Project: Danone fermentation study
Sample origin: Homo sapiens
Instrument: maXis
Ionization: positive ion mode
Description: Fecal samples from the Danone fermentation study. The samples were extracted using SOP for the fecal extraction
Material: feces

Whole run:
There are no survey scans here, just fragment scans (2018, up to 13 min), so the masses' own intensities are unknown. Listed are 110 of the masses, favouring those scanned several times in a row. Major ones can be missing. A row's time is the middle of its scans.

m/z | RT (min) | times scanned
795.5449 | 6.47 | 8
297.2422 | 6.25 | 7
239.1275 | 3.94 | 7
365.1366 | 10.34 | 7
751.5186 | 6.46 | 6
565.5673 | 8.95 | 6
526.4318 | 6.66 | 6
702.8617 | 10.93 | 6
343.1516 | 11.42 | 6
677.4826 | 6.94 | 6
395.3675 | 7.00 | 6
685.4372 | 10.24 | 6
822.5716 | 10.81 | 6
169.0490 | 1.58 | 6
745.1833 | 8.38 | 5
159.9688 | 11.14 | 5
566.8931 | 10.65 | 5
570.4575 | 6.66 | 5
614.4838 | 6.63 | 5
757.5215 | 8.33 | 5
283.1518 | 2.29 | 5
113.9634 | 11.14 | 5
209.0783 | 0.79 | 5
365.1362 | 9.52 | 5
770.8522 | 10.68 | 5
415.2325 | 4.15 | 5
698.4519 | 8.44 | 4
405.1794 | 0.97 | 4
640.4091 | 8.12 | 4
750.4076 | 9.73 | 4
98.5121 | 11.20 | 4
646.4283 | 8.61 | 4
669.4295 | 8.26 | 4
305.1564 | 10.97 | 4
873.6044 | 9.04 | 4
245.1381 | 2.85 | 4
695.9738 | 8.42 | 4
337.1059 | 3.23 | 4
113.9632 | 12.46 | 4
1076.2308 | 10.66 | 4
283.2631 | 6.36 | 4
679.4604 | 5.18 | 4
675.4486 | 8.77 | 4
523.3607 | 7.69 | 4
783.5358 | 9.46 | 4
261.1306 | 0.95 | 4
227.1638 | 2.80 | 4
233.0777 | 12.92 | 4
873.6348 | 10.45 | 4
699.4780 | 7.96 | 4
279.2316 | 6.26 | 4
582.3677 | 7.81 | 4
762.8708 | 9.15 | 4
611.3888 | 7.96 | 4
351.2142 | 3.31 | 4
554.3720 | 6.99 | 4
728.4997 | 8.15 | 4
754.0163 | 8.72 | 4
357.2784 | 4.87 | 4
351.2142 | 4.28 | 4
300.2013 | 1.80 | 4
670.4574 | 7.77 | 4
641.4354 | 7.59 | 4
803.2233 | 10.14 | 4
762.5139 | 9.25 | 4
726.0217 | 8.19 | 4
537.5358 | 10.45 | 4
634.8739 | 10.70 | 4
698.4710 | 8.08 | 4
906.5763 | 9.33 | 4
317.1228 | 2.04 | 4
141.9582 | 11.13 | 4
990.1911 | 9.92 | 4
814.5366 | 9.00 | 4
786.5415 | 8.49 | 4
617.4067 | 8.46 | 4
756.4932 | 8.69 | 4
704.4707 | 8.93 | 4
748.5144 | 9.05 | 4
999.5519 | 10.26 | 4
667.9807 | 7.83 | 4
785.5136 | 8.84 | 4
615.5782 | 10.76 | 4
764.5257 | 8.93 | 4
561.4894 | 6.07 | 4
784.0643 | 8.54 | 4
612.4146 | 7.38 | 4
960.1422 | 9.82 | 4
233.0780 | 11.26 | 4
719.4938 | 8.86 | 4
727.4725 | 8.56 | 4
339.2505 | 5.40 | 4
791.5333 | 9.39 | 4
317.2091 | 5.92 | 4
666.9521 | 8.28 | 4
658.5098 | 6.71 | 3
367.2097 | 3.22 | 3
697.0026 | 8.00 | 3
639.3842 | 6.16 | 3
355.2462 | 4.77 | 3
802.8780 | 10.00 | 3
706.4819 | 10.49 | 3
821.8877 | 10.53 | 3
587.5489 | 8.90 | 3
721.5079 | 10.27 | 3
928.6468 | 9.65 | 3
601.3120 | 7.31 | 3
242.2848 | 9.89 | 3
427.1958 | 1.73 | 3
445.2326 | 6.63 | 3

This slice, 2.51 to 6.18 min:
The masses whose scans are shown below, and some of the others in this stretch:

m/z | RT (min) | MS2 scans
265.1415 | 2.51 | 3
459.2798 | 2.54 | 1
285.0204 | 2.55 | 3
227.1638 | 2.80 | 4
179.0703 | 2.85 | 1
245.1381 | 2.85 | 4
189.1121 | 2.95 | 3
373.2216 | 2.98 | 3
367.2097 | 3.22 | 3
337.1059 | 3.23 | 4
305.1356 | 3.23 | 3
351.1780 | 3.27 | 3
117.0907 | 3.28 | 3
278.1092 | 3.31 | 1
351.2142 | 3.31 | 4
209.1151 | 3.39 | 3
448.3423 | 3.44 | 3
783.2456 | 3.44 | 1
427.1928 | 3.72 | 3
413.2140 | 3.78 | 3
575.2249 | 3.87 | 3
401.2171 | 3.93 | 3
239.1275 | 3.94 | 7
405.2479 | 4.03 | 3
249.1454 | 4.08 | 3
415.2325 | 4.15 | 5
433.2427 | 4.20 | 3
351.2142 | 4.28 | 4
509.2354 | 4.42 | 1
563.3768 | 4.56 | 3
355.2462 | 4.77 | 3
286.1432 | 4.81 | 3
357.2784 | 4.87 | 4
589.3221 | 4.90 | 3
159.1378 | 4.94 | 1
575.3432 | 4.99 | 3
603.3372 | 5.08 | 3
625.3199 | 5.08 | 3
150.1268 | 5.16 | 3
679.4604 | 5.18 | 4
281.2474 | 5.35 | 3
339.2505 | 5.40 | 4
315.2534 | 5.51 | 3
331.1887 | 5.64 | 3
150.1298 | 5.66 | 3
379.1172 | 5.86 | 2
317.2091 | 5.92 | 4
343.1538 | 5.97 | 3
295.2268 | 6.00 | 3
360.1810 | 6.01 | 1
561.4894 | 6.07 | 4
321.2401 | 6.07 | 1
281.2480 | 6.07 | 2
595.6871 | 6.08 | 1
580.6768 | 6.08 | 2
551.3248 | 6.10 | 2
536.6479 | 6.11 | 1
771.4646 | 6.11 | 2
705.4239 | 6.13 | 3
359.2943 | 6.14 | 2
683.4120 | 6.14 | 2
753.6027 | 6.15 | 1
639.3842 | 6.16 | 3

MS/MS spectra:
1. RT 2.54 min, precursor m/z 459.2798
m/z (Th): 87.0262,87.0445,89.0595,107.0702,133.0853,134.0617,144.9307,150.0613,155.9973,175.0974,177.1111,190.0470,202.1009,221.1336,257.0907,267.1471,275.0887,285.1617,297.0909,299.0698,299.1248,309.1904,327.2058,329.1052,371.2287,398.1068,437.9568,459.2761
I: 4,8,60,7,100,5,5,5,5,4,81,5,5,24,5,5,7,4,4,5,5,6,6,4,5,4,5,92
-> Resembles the [M+H]+ spectrum of Nonaethylene glycol (OCCOCCOCCOCCOCCOCCOCCOCCOCCO, m/z 415.2538); the precursor differs by +C2H4O. So [M+H]+ of C20H42O11. The link is tentative.
Assigned peaks:
87.0445: C4H7O2+
89.0595: C4H9O2+
107.0702: C4H11O3+
133.0853: C6H13O3+
177.1111: C8H17O4+
221.1336: C17H17+
309.1904: C14H29O7+ loss of C6H14O4
371.2287: C16H35O9+ loss of C4H8O2
459.2761: C20H43O11+ (precursor)

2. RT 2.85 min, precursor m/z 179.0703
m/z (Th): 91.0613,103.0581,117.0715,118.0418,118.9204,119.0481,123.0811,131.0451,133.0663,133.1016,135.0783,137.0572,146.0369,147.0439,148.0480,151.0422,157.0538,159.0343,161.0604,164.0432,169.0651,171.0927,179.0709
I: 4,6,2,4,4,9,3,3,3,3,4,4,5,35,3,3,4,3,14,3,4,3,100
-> Ion C10H11O3+, likely [M+H]+ of C10H10O3; structure open. (p = 0.90).
Assigned peaks:
118.0418: C8H6O+•
119.0481: C8H7O+ loss of C2H4O2
123.0811: C8H11O+ loss of C2O2
146.0369: C9H6O2+•
147.0439: C9H7O2+ loss of CH4O
161.0604: C10H9O2+ loss of H2O
179.0709: C10H11O3+ (precursor)
Ranked candidates for C10H10O3 [M+H]+:
Methyl 4-hydroxycinnamate, COC(=O)C=Cc1ccc(O)cc1 19%
3-(3-hydroxy-4-methoxyphenyl)prop-2-enal, COc1ccc(C=CC=O)cc1O 12%
Coniferyl aldehyde, COc1cc(C=CC=O)ccc1O 5%
not listed 64%

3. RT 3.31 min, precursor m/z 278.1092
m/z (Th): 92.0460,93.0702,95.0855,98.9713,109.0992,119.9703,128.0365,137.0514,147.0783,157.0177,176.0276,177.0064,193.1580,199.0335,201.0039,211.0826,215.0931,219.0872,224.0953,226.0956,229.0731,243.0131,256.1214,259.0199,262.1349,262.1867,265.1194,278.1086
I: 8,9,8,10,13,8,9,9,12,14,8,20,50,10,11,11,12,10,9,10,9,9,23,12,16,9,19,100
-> Small ions: 95.0855 C7H11+. No confident formula. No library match.

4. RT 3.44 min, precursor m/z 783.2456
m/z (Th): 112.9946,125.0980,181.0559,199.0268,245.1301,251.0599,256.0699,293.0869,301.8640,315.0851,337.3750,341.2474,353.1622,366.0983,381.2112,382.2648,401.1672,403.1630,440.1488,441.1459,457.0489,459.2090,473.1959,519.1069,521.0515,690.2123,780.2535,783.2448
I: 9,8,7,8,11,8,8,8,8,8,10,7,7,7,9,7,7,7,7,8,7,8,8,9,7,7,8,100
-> Ion C37H44NaO17+, likely [M+Na]+ of C37H44O17; structure open. Another ion of the same compound would help confirm this. (p = 0.83).
Assigned peaks:
256.0699: C13H13NaO4+•
293.0869: C11H17O9+
341.2474: C23H33O2+
381.2112: C17H33O9+
401.1672: C15H29O12+
441.1459: C13H29O16+
473.1959: C29H29O6+
521.0515: C20H18NaO15+
783.2448: C37H44NaO17+ (precursor)

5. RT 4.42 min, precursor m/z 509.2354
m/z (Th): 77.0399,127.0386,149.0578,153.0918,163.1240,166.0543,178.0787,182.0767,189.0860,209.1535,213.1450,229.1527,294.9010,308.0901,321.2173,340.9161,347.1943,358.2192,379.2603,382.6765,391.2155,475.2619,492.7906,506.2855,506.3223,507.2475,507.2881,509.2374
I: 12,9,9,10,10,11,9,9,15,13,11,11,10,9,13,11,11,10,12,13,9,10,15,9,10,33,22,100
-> Small ions: 153.0918 C9H13O2+. No confident formula. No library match.

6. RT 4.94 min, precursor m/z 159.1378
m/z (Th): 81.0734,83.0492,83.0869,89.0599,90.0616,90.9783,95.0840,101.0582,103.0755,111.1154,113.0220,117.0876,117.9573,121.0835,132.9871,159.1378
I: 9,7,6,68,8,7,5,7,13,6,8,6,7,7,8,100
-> Ion C9H19O2+, likely [M+H]+ of C9H18O2; structure open. (p = 0.94).
Assigned peaks:
83.0492: C5H7O+
103.0755: C5H11O2+ loss of C4H8
159.1378: C9H19O2+ (precursor)
Ranked candidates for C9H18O2 [M+H]+:
Perlargonic acid, CCCCCCCCC(=O)O 39%
Methyl n-octanoate, CCCCCCCC(=O)OC 7%
Pentyl butyrate, CCCCCOC(=O)CCC 6%
not listed 48%

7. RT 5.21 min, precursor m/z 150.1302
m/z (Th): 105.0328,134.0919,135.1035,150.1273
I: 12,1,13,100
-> Composition C10H16N+; not identified further. (p = 0.90).
Assigned peaks:
135.1035: C9H13N+•
150.1273: C10H16N+ (precursor)

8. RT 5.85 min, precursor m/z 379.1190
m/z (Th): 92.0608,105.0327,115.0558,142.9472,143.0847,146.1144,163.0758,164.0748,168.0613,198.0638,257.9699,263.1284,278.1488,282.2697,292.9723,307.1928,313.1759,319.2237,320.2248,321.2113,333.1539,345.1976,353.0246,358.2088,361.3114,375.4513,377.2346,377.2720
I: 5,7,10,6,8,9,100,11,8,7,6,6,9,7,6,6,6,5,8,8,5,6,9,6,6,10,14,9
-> Formula candidates: C17H22F3O4S+ 0.98. The first would be C17H21F3O4S as [M+H]+. Assuming C17H22F3O4S+: fragment formulas: 143.0847 C11H11+, 115.0558 C6H8FO+, 105.0327 C7H5O+. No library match.

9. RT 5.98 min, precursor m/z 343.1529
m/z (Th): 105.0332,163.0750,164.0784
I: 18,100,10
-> [M+H]+ of C20H22O5; probably Di(propylene glycol) dibenzoate, CC(COCC(C)OC(=O)c1ccccc1)OC(=O)c1ccccc1 or a near isomer. (p = 0.84). Class: Benzene and substituted derivatives.
Assigned peaks:
105.0332: C7H5O+
163.0750: C10H11O2+ loss of C10H12O3
Ranked candidates for C20H22O5 [M+H]+:
Di(propylene glycol) dibenzoate, CC(COCC(C)OC(=O)c1ccccc1)OC(=O)c1ccccc1 34%
2-(2-benzoyloxypropoxy)propyl benzoate, CC(COC(=O)c1ccccc1)OCC(C)OC(=O)c1ccccc1 11%
3-(3-benzoyloxypropoxy)propyl benzoate, O=C(OCCCOCCCOC(=O)c1ccccc1)c1ccccc1 10%
2-(1-benzoyloxypropan-2-yloxy)propyl benzoate, CC(COC(=O)c1ccccc1)OC(C)COC(=O)c1ccccc1 9%
not listed 36%

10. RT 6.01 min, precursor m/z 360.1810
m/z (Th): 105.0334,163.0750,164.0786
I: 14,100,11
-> Comes out with scan 9, and together they fit one molecule, C20H22O5, as [M+H]+ there and [M+NH4]+ here. [M+NH4]+ of C20H22O5; best candidate, uncertain: Di(propylene glycol) dibenzoate, CC(COCC(C)OC(=O)c1ccccc1)OC(=O)c1ccccc1. (p = 0.51). Class: Benzene and substituted derivatives.
Assigned peaks:
105.0334: C7H5O+
163.0750: C10H11O2+ loss of C10H15NO3
Ranked candidates for C20H22O5 [M+NH4]+:
Di(propylene glycol) dibenzoate, CC(COCC(C)OC(=O)c1ccccc1)OC(=O)c1ccccc1 51%
2-(2-benzoyloxypropoxy)propyl benzoate, CC(COC(=O)c1ccccc1)OCC(C)OC(=O)c1ccccc1 14%
2-(1-benzoyloxypropan-2-yloxy)propyl benzoate, CC(COC(=O)c1ccccc1)OC(C)COC(=O)c1ccccc1 6%
3-(3-benzoyloxypropoxy)propyl benzoate, O=C(OCCCOCCCOC(=O)c1ccccc1)c1ccccc1 4%
not listed 25%

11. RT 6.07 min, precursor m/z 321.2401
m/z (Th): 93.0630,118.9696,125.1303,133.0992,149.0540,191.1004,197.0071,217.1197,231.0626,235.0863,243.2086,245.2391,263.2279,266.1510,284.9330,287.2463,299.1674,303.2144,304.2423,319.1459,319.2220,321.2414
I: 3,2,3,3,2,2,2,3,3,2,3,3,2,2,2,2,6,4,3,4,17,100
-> Tentative composition C20H33O3+. This scan alone may not settle the call.

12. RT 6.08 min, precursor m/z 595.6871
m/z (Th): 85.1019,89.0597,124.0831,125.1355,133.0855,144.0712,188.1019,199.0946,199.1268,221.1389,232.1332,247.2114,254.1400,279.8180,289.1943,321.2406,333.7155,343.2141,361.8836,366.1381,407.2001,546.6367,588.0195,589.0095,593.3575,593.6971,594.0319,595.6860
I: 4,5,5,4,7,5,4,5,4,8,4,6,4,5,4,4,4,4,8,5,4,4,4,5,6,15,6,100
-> Small ions: 89.0597 C4H9O2+, 85.1019 C6H13+. No confident formula. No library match.

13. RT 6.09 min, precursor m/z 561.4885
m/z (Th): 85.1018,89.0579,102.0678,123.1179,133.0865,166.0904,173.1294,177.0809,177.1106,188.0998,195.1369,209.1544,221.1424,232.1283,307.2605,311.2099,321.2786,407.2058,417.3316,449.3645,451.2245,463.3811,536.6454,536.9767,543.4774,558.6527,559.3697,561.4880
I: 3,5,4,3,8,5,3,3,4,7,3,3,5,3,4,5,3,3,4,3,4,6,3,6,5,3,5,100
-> Tentative composition C36H65O4+.

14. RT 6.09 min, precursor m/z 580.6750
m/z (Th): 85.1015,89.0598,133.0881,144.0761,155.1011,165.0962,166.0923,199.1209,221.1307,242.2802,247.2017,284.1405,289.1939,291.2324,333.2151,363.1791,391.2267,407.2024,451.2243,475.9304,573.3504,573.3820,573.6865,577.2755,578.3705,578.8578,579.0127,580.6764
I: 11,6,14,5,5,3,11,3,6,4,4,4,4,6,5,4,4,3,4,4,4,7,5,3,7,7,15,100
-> Small ions: 144.0761 C5H10N3O2+, 89.0598 C4H9O2+, 85.1015 C6H13+. No confident formula. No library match.

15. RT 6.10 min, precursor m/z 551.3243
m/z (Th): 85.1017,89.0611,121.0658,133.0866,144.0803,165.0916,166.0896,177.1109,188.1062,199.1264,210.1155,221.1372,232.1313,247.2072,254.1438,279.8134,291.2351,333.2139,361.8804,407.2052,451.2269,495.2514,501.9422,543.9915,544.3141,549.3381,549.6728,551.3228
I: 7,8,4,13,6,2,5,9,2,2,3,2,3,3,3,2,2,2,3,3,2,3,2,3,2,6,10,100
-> Small ions: 165.0916 C10H13O2+, 144.0803 C10H10N+, 133.0866 C6H13O3+, 85.1017 C6H13+. No confident formula. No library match.

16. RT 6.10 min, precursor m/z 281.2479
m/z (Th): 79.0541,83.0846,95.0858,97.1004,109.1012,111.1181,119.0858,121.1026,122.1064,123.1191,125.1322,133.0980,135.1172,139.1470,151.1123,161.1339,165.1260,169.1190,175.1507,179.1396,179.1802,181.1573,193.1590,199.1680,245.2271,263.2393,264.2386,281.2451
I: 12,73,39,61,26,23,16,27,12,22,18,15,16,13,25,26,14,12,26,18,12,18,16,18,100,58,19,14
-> Ion C18H33O2+, likely [M+H]+ of C18H32O2; structure open. (p = 0.81). Class: Fatty Acyls.
Assigned peaks:
79.0541: C6H7+
83.0846: C6H11+ loss of C12H22O2
95.0858: C7H11+ loss of C11H22O2
97.1004: C7H13+ loss of C11H20O2
109.1012: C8H13+ loss of C10H20O2
119.0858: C9H11+
125.1322: C9H17+ loss of C9H16O2
135.1172: C10H15+ loss of C8H18O2
139.1470: C10H19+ loss of C8H14O2
151.1123: C10H15O+ loss of C8H18O
179.1802: C13H23+ loss of C5H10O2
193.1590: C13H21O+ loss of C5H12O
199.1680: C12H23O2+ loss of C6H10
245.2271: C18H29+ loss of 2 H2O
281.2451: C18H33O2+ (precursor)

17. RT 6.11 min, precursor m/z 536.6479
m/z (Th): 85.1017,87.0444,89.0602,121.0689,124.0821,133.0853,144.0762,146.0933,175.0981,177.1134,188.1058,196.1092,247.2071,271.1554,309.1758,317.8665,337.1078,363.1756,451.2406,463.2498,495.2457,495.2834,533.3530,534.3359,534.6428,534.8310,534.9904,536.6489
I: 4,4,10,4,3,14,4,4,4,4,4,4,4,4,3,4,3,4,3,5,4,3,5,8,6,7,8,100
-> Small ions: 144.0762 C5H10N3O2+, 89.0602 C4H9O2+, 87.0444 C4H7O2+, 85.1017 C6H13+. No confident formula. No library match.

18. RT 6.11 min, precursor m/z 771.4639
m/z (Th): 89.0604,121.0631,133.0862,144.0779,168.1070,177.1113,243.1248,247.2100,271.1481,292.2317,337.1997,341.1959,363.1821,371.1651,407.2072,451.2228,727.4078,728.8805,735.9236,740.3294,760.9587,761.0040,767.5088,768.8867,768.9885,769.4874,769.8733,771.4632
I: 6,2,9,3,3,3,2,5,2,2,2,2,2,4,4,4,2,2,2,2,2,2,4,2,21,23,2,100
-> Small ions: 133.0862 C6H13O3+, 89.0604 C4H9O2+. No confident formula. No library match.

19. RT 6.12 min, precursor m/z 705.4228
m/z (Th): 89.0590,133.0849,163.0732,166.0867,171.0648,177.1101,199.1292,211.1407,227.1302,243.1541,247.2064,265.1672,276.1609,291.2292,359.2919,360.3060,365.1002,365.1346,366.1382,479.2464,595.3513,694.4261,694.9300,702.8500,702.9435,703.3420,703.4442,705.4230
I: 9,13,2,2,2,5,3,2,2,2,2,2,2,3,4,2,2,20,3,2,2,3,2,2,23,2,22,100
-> Small ions: 166.0867 C9H12NO2+, 89.0590 C4H9O2+. No confident formula. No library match.

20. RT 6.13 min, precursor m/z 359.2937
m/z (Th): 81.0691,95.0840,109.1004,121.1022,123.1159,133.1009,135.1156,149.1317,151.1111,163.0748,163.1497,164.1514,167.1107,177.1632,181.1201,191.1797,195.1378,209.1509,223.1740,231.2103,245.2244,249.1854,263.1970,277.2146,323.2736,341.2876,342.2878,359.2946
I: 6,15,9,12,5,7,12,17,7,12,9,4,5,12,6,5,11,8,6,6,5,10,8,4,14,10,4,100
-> Ion C24H39O2+, likely [M+H]+ of C24H38O2; structure open.

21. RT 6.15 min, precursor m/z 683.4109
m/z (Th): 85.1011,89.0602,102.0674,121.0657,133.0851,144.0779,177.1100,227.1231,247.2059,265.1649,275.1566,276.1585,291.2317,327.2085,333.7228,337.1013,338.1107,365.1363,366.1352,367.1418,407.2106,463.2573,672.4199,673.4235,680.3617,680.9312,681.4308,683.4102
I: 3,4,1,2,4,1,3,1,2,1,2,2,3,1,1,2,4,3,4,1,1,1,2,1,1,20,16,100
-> Small ions: 89.0602 C4H9O2+, 85.1011 C6H13+. No confident formula. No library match.

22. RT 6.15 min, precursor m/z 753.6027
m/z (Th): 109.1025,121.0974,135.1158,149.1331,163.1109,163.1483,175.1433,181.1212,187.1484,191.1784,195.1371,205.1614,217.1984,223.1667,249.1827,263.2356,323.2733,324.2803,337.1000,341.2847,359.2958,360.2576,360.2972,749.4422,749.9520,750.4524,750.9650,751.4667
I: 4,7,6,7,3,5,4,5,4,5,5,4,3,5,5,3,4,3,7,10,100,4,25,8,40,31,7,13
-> Composition C48H81O6+; not identified further. Much of the strong signal is not assigned to this ion.

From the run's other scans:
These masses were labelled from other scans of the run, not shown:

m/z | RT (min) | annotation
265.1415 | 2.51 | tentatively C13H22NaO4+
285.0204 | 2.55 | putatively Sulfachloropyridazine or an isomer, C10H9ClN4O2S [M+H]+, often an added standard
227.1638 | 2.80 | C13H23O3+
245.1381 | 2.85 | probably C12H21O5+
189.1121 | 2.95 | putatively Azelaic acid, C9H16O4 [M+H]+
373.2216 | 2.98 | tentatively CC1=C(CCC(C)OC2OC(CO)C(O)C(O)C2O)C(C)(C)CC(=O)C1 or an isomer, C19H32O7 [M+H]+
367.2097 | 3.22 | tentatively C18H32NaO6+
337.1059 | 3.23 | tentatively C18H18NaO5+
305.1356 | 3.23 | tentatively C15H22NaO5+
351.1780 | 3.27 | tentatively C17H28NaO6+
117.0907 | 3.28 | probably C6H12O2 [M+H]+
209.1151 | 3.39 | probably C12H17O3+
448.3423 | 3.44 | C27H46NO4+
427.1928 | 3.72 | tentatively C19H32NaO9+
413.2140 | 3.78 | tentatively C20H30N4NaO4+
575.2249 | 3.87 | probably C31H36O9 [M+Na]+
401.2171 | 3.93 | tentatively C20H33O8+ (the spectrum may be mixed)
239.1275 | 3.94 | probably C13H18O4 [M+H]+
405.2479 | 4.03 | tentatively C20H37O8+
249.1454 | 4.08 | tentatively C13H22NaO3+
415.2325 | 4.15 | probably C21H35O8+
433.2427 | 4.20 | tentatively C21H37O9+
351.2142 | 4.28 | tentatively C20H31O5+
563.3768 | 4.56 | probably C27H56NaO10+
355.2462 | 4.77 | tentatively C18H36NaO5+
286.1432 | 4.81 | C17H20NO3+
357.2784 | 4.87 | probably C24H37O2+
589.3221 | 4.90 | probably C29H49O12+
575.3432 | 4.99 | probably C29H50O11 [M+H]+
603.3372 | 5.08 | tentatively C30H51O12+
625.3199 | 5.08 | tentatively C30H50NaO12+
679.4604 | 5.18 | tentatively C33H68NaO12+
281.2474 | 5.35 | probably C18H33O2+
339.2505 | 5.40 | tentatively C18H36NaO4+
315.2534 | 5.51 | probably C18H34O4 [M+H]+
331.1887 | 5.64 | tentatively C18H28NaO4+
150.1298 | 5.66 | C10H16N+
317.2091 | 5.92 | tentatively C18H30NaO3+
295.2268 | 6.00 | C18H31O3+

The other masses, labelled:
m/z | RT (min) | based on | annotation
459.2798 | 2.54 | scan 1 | probably C20H42O11 [M+H]+, in a PEG-type series, so probably a contaminant
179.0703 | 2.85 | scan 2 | probably C10H10O3 [M+H]+
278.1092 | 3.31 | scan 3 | not assigned
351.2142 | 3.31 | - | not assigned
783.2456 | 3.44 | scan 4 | probably C37H44O17 [M+Na]+
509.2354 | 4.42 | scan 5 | not assigned
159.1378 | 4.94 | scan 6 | probably C9H18O2 [M+H]+
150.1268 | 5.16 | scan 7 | C10H16N+
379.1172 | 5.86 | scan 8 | not assigned
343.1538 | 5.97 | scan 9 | likely Di(propylene glycol) dibenzoate or an isomer, C20H22O5 [M+H]+, usually a lab contaminant
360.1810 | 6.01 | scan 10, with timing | probably [M+NH4]+ of the molecule that gives 343.1538 (likely Di(propylene glycol) dibenzoate or an isomer), usually a lab contaminant
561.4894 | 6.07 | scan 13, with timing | probably [2M+H]+ of the molecule that gives 281.2480 (C18H32O2)
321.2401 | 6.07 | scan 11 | tentatively C20H33O3+
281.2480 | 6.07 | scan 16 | probably C18H32O2 [M+H]+
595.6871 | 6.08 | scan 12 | not assigned
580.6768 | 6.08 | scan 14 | not assigned
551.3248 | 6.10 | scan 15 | not assigned
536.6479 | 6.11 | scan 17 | not assigned
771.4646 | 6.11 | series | likely an ethoxylated polymer, in a series 44.026 Da apart in neutral mass
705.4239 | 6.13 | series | likely an ethoxylated polymer, in a series 44.026 Da apart in neutral mass
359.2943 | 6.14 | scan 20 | probably C24H38O2 [M+H]+
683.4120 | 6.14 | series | likely an ethoxylated polymer, in a series 44.026 Da apart in neutral mass
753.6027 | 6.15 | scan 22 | probably C48H81O6+ (the spectrum may be mixed)
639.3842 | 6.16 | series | likely an ethoxylated polymer, in a series 44.026 Da apart in neutral mass

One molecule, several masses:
- At 5.97 min, 2 masses probably come from one molecule, likely Di(propylene glycol) dibenzoate or an isomer (C20H22O5), usually a lab contaminant: 343.1538 [M+H]+ and 360.1810 [M+NH4]+.
- At 6.07 min, 2 masses probably come from one molecule, C18H32O2: 281.2480 [M+H]+ and 561.4894 [2M+H]+.